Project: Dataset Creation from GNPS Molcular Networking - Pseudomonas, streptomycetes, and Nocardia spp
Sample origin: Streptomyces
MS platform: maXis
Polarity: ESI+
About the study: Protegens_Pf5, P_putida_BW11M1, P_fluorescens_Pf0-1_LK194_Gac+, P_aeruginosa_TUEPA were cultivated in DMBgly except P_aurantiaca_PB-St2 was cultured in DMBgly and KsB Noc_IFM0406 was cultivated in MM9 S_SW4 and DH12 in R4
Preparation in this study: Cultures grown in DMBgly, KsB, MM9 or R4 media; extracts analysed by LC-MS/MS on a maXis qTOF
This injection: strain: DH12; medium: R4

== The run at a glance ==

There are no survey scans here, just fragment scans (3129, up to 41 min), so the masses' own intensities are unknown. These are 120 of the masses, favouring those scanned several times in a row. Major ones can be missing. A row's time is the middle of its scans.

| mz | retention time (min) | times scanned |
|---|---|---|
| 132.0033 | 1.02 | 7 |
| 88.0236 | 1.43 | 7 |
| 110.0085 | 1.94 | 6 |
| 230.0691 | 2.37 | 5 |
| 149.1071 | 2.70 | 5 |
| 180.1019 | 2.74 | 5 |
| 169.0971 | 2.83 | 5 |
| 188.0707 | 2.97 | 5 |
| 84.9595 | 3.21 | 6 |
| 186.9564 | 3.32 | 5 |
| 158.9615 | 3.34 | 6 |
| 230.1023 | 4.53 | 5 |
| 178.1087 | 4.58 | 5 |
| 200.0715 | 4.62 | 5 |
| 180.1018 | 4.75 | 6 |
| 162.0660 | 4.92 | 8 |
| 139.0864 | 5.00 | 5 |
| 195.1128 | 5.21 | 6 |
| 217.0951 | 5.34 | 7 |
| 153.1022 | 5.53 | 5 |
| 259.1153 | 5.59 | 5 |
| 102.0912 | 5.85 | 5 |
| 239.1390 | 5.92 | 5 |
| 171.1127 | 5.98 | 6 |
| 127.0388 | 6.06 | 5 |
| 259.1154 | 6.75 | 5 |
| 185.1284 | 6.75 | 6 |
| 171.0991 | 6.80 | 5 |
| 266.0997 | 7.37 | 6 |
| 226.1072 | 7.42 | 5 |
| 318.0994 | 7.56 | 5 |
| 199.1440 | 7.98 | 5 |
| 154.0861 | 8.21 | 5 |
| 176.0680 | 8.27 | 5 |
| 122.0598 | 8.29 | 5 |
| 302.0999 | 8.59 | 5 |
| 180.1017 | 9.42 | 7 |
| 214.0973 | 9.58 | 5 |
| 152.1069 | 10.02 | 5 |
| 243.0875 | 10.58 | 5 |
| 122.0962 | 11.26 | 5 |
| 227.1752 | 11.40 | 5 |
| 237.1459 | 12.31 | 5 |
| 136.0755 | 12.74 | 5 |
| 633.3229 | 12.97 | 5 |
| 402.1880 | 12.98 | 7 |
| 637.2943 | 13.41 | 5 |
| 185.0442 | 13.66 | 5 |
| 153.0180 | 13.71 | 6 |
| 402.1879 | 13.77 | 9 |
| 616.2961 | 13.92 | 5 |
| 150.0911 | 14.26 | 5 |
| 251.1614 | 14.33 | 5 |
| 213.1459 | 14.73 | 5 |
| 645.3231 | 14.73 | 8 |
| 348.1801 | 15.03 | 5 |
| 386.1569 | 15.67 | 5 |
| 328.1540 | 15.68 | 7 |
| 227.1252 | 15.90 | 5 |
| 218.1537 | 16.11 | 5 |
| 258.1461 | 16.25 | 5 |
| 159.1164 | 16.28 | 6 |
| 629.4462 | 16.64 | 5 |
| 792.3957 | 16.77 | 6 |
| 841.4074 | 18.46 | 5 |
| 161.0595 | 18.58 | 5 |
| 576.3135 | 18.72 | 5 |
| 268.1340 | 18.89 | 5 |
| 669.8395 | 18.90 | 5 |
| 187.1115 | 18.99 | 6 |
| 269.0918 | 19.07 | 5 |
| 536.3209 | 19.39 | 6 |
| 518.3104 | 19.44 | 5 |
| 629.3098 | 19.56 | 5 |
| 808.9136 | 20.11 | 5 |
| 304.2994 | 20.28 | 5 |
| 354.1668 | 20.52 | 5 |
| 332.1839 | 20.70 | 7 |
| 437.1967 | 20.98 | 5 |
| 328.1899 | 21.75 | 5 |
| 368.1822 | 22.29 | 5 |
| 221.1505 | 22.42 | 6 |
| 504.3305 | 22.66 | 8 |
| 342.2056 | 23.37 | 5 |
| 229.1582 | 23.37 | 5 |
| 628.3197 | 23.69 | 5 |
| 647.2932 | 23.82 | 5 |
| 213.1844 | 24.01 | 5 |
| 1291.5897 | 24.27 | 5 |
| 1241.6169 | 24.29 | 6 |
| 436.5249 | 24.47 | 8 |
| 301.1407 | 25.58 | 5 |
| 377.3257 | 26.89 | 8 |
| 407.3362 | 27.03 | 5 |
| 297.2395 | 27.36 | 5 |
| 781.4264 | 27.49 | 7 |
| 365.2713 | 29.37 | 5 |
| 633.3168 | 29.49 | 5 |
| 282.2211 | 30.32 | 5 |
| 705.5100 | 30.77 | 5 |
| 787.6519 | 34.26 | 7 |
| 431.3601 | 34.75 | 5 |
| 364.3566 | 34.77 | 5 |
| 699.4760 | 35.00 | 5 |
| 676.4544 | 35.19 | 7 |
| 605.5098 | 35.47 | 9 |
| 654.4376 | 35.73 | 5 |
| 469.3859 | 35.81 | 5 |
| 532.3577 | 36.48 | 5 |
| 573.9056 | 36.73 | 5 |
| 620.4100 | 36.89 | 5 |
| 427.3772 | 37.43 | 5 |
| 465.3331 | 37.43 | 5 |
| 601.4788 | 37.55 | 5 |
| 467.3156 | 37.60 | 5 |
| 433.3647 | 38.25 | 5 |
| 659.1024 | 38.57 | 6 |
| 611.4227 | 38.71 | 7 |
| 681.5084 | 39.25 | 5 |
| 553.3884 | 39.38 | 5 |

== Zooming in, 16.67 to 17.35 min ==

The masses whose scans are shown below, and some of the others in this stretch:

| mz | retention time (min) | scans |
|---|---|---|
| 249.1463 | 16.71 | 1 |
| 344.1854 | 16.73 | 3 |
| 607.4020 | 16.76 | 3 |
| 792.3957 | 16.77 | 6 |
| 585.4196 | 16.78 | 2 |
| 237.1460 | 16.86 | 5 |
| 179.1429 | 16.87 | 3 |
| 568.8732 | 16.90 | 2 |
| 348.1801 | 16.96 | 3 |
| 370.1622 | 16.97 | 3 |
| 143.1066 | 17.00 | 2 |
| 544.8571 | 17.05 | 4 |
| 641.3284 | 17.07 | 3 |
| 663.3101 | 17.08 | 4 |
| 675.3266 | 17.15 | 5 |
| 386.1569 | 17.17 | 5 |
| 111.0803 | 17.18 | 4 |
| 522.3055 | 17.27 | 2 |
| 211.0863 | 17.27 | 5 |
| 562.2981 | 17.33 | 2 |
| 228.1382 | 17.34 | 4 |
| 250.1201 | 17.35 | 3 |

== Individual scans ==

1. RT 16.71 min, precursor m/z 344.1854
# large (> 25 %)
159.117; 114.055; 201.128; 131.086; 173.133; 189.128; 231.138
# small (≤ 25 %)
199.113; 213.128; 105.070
Composition C20H26NO4+; not identified further.
Peak formulas, by exact mass:
  231.138 C15H19O2+ (C5H7NO2 lost)
  213.128 C15H17O+ (C5H9NO3 lost)
  201.128 C14H17O+ (C6H9NO3 lost)
  199.113 C14H15O+ (C6H11NO3 lost)
  189.128 C13H17O+ (C7H9NO3 lost)
  173.133 C13H17+ (C7H9NO4 lost)
  159.117 C12H15+ (C8H11NO4 lost)
  131.086 C10H11+
  114.055 C5H8NO2+
  105.070 C8H9+

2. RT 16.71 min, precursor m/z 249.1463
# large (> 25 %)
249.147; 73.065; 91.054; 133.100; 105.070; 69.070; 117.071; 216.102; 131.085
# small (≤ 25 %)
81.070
By mass alone: 131.085 C10H11+, 81.070 C6H9+, 73.065 C4H9O+, 69.070 C5H9+.

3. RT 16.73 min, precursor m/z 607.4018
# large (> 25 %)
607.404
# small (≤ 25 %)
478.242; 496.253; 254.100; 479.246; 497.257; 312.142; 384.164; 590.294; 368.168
Tentative composition C29H60NaO11+. This ion alone may not settle the call.

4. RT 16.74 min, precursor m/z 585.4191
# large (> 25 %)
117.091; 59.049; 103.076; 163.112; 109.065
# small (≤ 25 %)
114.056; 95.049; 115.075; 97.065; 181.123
By mass alone: 163.112 C11H15O+, 117.091 C6H13O2+, 115.075 C6H11O2+, 114.056 C5H8NO2+, 109.065 C7H9O+, 103.076 C5H11O2+, 97.065 C6H9O+, 95.049 C6H7O+, 59.049 C3H7O+.

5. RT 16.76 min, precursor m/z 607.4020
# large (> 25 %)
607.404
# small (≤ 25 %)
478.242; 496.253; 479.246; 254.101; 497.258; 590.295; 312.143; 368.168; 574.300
Tentative composition C29H60NaO11+. This ion alone may not settle the call.

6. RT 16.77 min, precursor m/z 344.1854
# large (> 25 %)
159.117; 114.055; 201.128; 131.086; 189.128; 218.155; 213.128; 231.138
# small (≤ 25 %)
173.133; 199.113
Composition C20H26NO4+; not identified further.
Peak formulas, by exact mass:
  231.138 C15H19O2+ (C5H7NO2 lost)
  218.155 C14H20NO+ (C6H6O3 lost)
  213.128 C15H17O+ (C5H9NO3 lost)
  201.128 C14H17O+ (C6H9NO3 lost)
  199.113 C14H15O+ (C6H11NO3 lost)
  189.128 C13H17O+ (C7H9NO3 lost)
  173.133 C13H17+ (C7H9NO4 lost)
  159.117 C12H15+ (C8H11NO4 lost)
  131.086 C10H11+
  114.055 C5H8NO2+

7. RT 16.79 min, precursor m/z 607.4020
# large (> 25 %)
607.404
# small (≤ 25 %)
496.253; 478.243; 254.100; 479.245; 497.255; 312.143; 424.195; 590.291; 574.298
Tentative composition C29H60NaO11+. This ion alone may not settle the call.

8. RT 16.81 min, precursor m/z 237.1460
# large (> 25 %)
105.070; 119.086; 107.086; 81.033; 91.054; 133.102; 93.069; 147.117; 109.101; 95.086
Tentative composition C12H22NaO3+. This spectrum alone may not be enough to confirm it.
Peak formulas, by exact mass:
  147.117 C11H15+
  133.102 C10H13+
  119.086 C9H11+
  109.101 C8H13+ (C4H9NaO3 lost)
  107.086 C8H11+
  105.070 C8H9+
  95.086 C7H11+ (C5H11NaO3 lost)
  93.069 C7H9+
  91.054 C7H7+
  81.033 C5H5O+

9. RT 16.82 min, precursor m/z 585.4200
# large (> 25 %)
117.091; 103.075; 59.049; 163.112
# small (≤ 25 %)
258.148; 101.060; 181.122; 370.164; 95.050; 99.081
By mass alone: 163.112 C11H15O+, 117.091 C6H13O2+, 103.075 C5H11O2+, 99.081 C6H11O+, 95.050 C6H7O+, 59.049 C3H7O+.

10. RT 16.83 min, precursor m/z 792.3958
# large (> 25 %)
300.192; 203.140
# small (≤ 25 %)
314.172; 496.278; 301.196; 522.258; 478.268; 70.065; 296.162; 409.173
By mass alone: 70.065 C4H8N+.

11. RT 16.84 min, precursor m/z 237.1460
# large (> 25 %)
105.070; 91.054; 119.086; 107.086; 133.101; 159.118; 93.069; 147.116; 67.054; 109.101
Tentative composition C12H22NaO3+. This spectrum alone may not be enough to confirm it.
Peak formulas, by exact mass:
  159.118 C12H15+
  147.116 C11H15+
  133.101 C10H13+
  119.086 C9H11+
  109.101 C8H13+ (C4H9NaO3 lost)
  107.086 C8H11+
  105.070 C8H9+
  91.054 C7H7+
  67.054 C5H7+ (C7H15NaO3 lost)

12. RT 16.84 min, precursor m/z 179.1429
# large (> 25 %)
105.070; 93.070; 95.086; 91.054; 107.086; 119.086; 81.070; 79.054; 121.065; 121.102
Composition C12H19O+; not identified further.
Peak formulas, by exact mass:
  121.102 C9H13+ (C3H6O lost)
  121.065 C8H9O+ (C4H10 lost)
  119.086 C9H11+ (C3H8O lost)
  107.086 C8H11+ (C4H8O lost)
  105.070 C8H9+ (C4H10O lost)
  95.086 C7H11+ (C5H8O lost)
  93.070 C7H9+ (C5H10O lost)
  91.054 C7H7+ (C5H12O lost)
  81.070 C6H9+ (C6H10O lost)
  79.054 C6H7+ (C6H12O lost)

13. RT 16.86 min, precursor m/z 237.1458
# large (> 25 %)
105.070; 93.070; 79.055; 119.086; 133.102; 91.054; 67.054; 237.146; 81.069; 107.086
Tentative composition C12H22NaO3+. This spectrum alone may not be enough to confirm it.
Peak formulas, by exact mass:
  237.146 C12H22NaO3+ precursor
  133.102 C10H13+
  119.086 C9H11+
  107.086 C8H11+
  105.070 C8H9+
  93.070 C7H9+
  91.054 C7H7+
  81.069 C6H9+ (C6H13NaO3 lost)
  79.055 C6H7+
  67.054 C5H7+ (C7H15NaO3 lost)

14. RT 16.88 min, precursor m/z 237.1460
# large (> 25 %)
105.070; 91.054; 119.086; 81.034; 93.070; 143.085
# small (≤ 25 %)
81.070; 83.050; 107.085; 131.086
Tentative composition C12H22NaO3+. This spectrum alone may not be enough to confirm it.
Peak formulas, by exact mass:
  131.086 C10H11+
  119.086 C9H11+
  107.085 C8H11+
  105.070 C8H9+
  93.070 C7H9+
  91.054 C7H7+
  83.050 C5H7O+ (C7H15NaO2 lost)
  81.070 C6H9+ (C6H13NaO3 lost)
  81.034 C5H5O+

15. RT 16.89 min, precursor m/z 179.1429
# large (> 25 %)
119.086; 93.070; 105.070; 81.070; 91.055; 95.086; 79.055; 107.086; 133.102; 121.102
Composition C12H19O+; not identified further.
Peak formulas, by exact mass:
  133.102 C10H13+ (C2H6O lost)
  121.102 C9H13+ (C3H6O lost)
  119.086 C9H11+ (C3H8O lost)
  107.086 C8H11+ (C4H8O lost)
  105.070 C8H9+ (C4H10O lost)
  95.086 C7H11+ (C5H8O lost)
  93.070 C7H9+ (C5H10O lost)
  91.055 C7H7+ (C5H12O lost)
  81.070 C6H9+ (C6H10O lost)
  79.055 C6H7+ (C6H12O lost)

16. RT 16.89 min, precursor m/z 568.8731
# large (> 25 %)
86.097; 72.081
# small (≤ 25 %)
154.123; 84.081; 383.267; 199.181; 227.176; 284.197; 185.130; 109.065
By mass alone: 154.123 C9H16NO+, 86.097 C5H12N+, 84.081 C5H10N+, 72.081 C4H10N+.

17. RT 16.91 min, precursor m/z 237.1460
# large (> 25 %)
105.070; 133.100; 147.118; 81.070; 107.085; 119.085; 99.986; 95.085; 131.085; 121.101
Tentative composition C12H22NaO3+. This spectrum alone may not be enough to confirm it.
Peak formulas, by exact mass:
  147.118 C11H15+
  133.100 C10H13+
  131.085 C10H11+
  121.101 C9H13+
  119.085 C9H11+
  107.085 C8H11+
  105.070 C8H9+
  95.085 C7H11+ (C5H11NaO3 lost)
  81.070 C6H9+ (C6H13NaO3 lost)

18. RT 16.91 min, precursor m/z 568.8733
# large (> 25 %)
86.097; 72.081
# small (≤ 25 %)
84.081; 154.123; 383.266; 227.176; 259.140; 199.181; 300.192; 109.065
By mass alone: 154.123 C9H16NO+, 109.065 C7H9O+, 86.097 C5H12N+, 84.081 C5H10N+, 72.081 C4H10N+.

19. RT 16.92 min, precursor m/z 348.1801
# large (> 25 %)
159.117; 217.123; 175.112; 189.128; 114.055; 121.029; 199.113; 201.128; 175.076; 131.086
Composition C19H26NO5+; not identified further.
Peak formulas, by exact mass:
  217.123 C14H17O2+ (C5H9NO3 lost)
  201.128 C14H17O+ (C5H9NO4 lost)
  199.113 C14H15O+ (C5H11NO4 lost)
  189.128 C13H17O+ (C6H9NO4 lost)
  175.112 C12H15O+ (C7H11NO4 lost)
  175.076 C11H11O2+ (C8H15NO3 lost)
  159.117 C12H15+ (C7H11NO5 lost)
  131.086 C10H11+
  121.029 C7H5O2+
  114.055 C5H8NO2+

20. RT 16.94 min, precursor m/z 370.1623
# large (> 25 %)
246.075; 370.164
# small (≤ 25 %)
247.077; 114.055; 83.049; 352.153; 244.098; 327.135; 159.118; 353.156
Ion C19H25NNaO5+, likely [M+Na]+ of C19H25NO5; structure open.
Peak formulas, by exact mass:
  370.164 C19H25NNaO5+ precursor
  352.153 C19H23NNaO4+ (H2O lost)
  246.075 C11H13NNaO4+ (C8H12O lost)
  244.098 C14H14NO3+ (C5H11NaO2 lost)
  114.055 C5H8NO2+
  83.049 C5H7O+

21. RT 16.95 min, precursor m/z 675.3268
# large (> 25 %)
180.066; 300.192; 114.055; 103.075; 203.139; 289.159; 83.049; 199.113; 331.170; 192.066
By mass alone: 114.055 C5H8NO2+, 103.075 C5H11O2+, 83.049 C5H7O+.

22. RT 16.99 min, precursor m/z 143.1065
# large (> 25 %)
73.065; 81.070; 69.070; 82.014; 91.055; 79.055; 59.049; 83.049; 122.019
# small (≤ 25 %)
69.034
Ion C8H15O2+, likely [M+H]+ of C8H14O2; structure open.
Peak formulas, by exact mass:
  91.055 C7H7+
  83.049 C5H7O+ (C3H8O lost)
  81.070 C6H9+ (C2H6O2 lost)
  79.055 C6H7+
  73.065 C4H9O+ (C4H6O lost)
  69.070 C5H9+ (C3H6O2 lost)
  69.034 C4H5O+ (C4H10O lost)
  59.049 C3H7O+ (C5H8O lost)

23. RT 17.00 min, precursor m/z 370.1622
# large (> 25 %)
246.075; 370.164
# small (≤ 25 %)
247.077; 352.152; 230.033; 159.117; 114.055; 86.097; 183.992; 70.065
Ion C19H25NNaO5+, likely [M+Na]+ of C19H25NO5; structure open.
Peak formulas, by exact mass:
  370.164 C19H25NNaO5+ precursor
  352.152 C19H23NNaO4+ (H2O lost)
  246.075 C11H13NNaO4+ (C8H12O lost)
  159.117 C12H15+
  114.055 C5H8NO2+
  86.097 C5H12N+
  70.065 C4H8N+

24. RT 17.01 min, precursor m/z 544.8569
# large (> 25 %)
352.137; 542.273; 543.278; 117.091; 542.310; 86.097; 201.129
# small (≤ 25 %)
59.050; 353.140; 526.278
By mass alone: 86.097 C5H12N+, 59.050 C3H7O+.

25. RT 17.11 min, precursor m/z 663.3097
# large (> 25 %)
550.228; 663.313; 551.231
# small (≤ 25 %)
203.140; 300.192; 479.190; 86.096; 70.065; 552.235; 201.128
By mass alone: 86.096 C5H12N+, 70.065 C4H8N+.

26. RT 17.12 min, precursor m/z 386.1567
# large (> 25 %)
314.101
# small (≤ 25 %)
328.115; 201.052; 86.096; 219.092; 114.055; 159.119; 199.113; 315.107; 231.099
By mass alone: 114.055 C5H8NO2+, 86.096 C5H12N+.

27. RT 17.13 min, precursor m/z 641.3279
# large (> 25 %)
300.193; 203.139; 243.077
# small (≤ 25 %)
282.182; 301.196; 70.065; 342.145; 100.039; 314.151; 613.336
By mass alone: 100.039 C4H6NO2+, 70.065 C4H8N+.

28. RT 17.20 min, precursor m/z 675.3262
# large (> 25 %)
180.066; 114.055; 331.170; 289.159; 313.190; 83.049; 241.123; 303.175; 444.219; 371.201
By mass alone: 114.055 C5H8NO2+, 83.049 C5H7O+. Formula candidates: C38H47N2O9+, score 0.17.

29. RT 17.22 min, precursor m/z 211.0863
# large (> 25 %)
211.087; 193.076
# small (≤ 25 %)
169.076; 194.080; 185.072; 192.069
[M+H]+ of C13H10N2O. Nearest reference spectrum 1-acetyl beta carboline, c1(C(C)=O)nccc2c1[nH]c1ccccc12; the fit is partial, so an isomer is as likely.
Peak formulas, by exact mass:
  211.087 C13H11N2O+ precursor
  193.076 C13H9N2+ (H2O lost)
  185.072 C11H9N2O+ (C2H2 lost)
  169.076 C11H9N2+ (C2H2O lost)

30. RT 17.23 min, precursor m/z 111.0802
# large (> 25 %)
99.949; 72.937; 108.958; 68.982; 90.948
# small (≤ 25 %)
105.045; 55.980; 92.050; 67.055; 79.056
Tentative composition C7H11O+. Much of the strong signal is not assigned to this ion.

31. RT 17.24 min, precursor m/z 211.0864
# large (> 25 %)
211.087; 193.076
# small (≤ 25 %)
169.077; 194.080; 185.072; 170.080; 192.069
Neutral formula C13H10N2O ([M+H]+); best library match 1-acetyl beta carboline, SMILES CC(=O)c1nccc2c1[nH]c1ccccc12.
Peak formulas, by exact mass:
  211.087 C13H11N2O+ precursor
  193.076 C13H9N2+ (H2O lost)
  185.072 C11H9N2O+ (C2H2 lost)
  169.077 C11H9N2+ (C2H2O lost)

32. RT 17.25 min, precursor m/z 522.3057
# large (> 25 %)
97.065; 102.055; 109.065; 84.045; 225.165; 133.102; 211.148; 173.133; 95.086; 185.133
Composition C28H44NO8+; not identified further.
Peak formulas, by exact mass:
  225.165 C17H21+
  211.148 C16H19+
  185.133 C14H17+
  173.133 C13H17+
  133.102 C10H13+
  109.065 C7H9O+
  102.055 C4H8NO2+
  97.065 C6H9O+
  95.086 C7H11+
  84.045 C4H6NO+

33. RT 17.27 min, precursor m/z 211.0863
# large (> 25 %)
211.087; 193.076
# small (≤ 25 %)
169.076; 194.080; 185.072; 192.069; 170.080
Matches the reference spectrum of 1-acetyl beta carboline. Formula C13H10N2O, ion [M+H]+, structure CC(=O)c1nccc2c1[nH]c1ccccc12.
Peak formulas, by exact mass:
  211.087 C13H11N2O+ precursor
  193.076 C13H9N2+ (H2O lost)
  185.072 C11H9N2O+ (C2H2 lost)
  169.076 C11H9N2+ (C2H2O lost)

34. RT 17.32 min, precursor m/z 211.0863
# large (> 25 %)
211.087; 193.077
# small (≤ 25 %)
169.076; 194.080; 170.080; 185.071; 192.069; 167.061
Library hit: 1-acetyl beta carboline; C13H10N2O; [M+H]+; CC(=O)c1nccc2c1[nH]c1ccccc12.
Peak formulas, by exact mass:
  211.087 C13H11N2O+ precursor
  193.077 C13H9N2+ (H2O lost)
  185.071 C11H9N2O+ (C2H2 lost)
  169.076 C11H9N2+ (C2H2O lost)
  167.061 C11H7N2+ (C2H4O lost)

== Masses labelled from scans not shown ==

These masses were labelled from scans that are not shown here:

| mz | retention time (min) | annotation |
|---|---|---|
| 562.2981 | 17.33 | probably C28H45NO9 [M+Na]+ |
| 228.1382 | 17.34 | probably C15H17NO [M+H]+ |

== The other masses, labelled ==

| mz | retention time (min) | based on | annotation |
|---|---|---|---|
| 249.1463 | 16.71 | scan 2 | unknown |
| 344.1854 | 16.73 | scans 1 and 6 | C20H26NO4+ |
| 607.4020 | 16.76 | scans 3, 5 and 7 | tentatively C29H60NaO11+ |
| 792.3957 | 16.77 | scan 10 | unknown |
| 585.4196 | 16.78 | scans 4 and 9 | unknown |
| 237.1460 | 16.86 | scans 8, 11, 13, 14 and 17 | tentatively C12H22NaO3+ |
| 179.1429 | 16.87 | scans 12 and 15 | C12H19O+ |
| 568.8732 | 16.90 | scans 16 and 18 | unknown |
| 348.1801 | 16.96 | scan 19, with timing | probably [M+H]+ of the molecule that gives 370.1622 (C19H25NO5) |
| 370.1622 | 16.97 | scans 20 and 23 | probably C19H25NO5 [M+Na]+ |
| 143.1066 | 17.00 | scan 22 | probably C8H14O2 [M+H]+ |
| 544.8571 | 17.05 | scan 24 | unknown |
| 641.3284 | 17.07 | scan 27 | unknown |
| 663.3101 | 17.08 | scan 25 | unknown |
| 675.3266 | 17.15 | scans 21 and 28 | unknown |
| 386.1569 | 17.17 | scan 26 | unknown |
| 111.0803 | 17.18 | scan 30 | tentatively C7H11O+ (the spectrum may be mixed) |
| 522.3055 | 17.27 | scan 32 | C28H44NO8+ |
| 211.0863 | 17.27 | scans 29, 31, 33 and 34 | putatively 1-acetyl beta carboline, C13H10N2O [M+H]+ |
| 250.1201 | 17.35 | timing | probably [M+Na]+ of the molecule that gives 228.1382 (C15H17NO) |

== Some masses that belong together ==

- At 16.97 min, 2 masses probably come from one molecule, C19H25NO5: 370.1622 [M+Na]+ and 348.1801 [M+H]+.
- At 17.34 min, 2 masses probably come from one molecule, C15H17NO: 228.1382 [M+H]+ and 250.1201 [M+Na]+.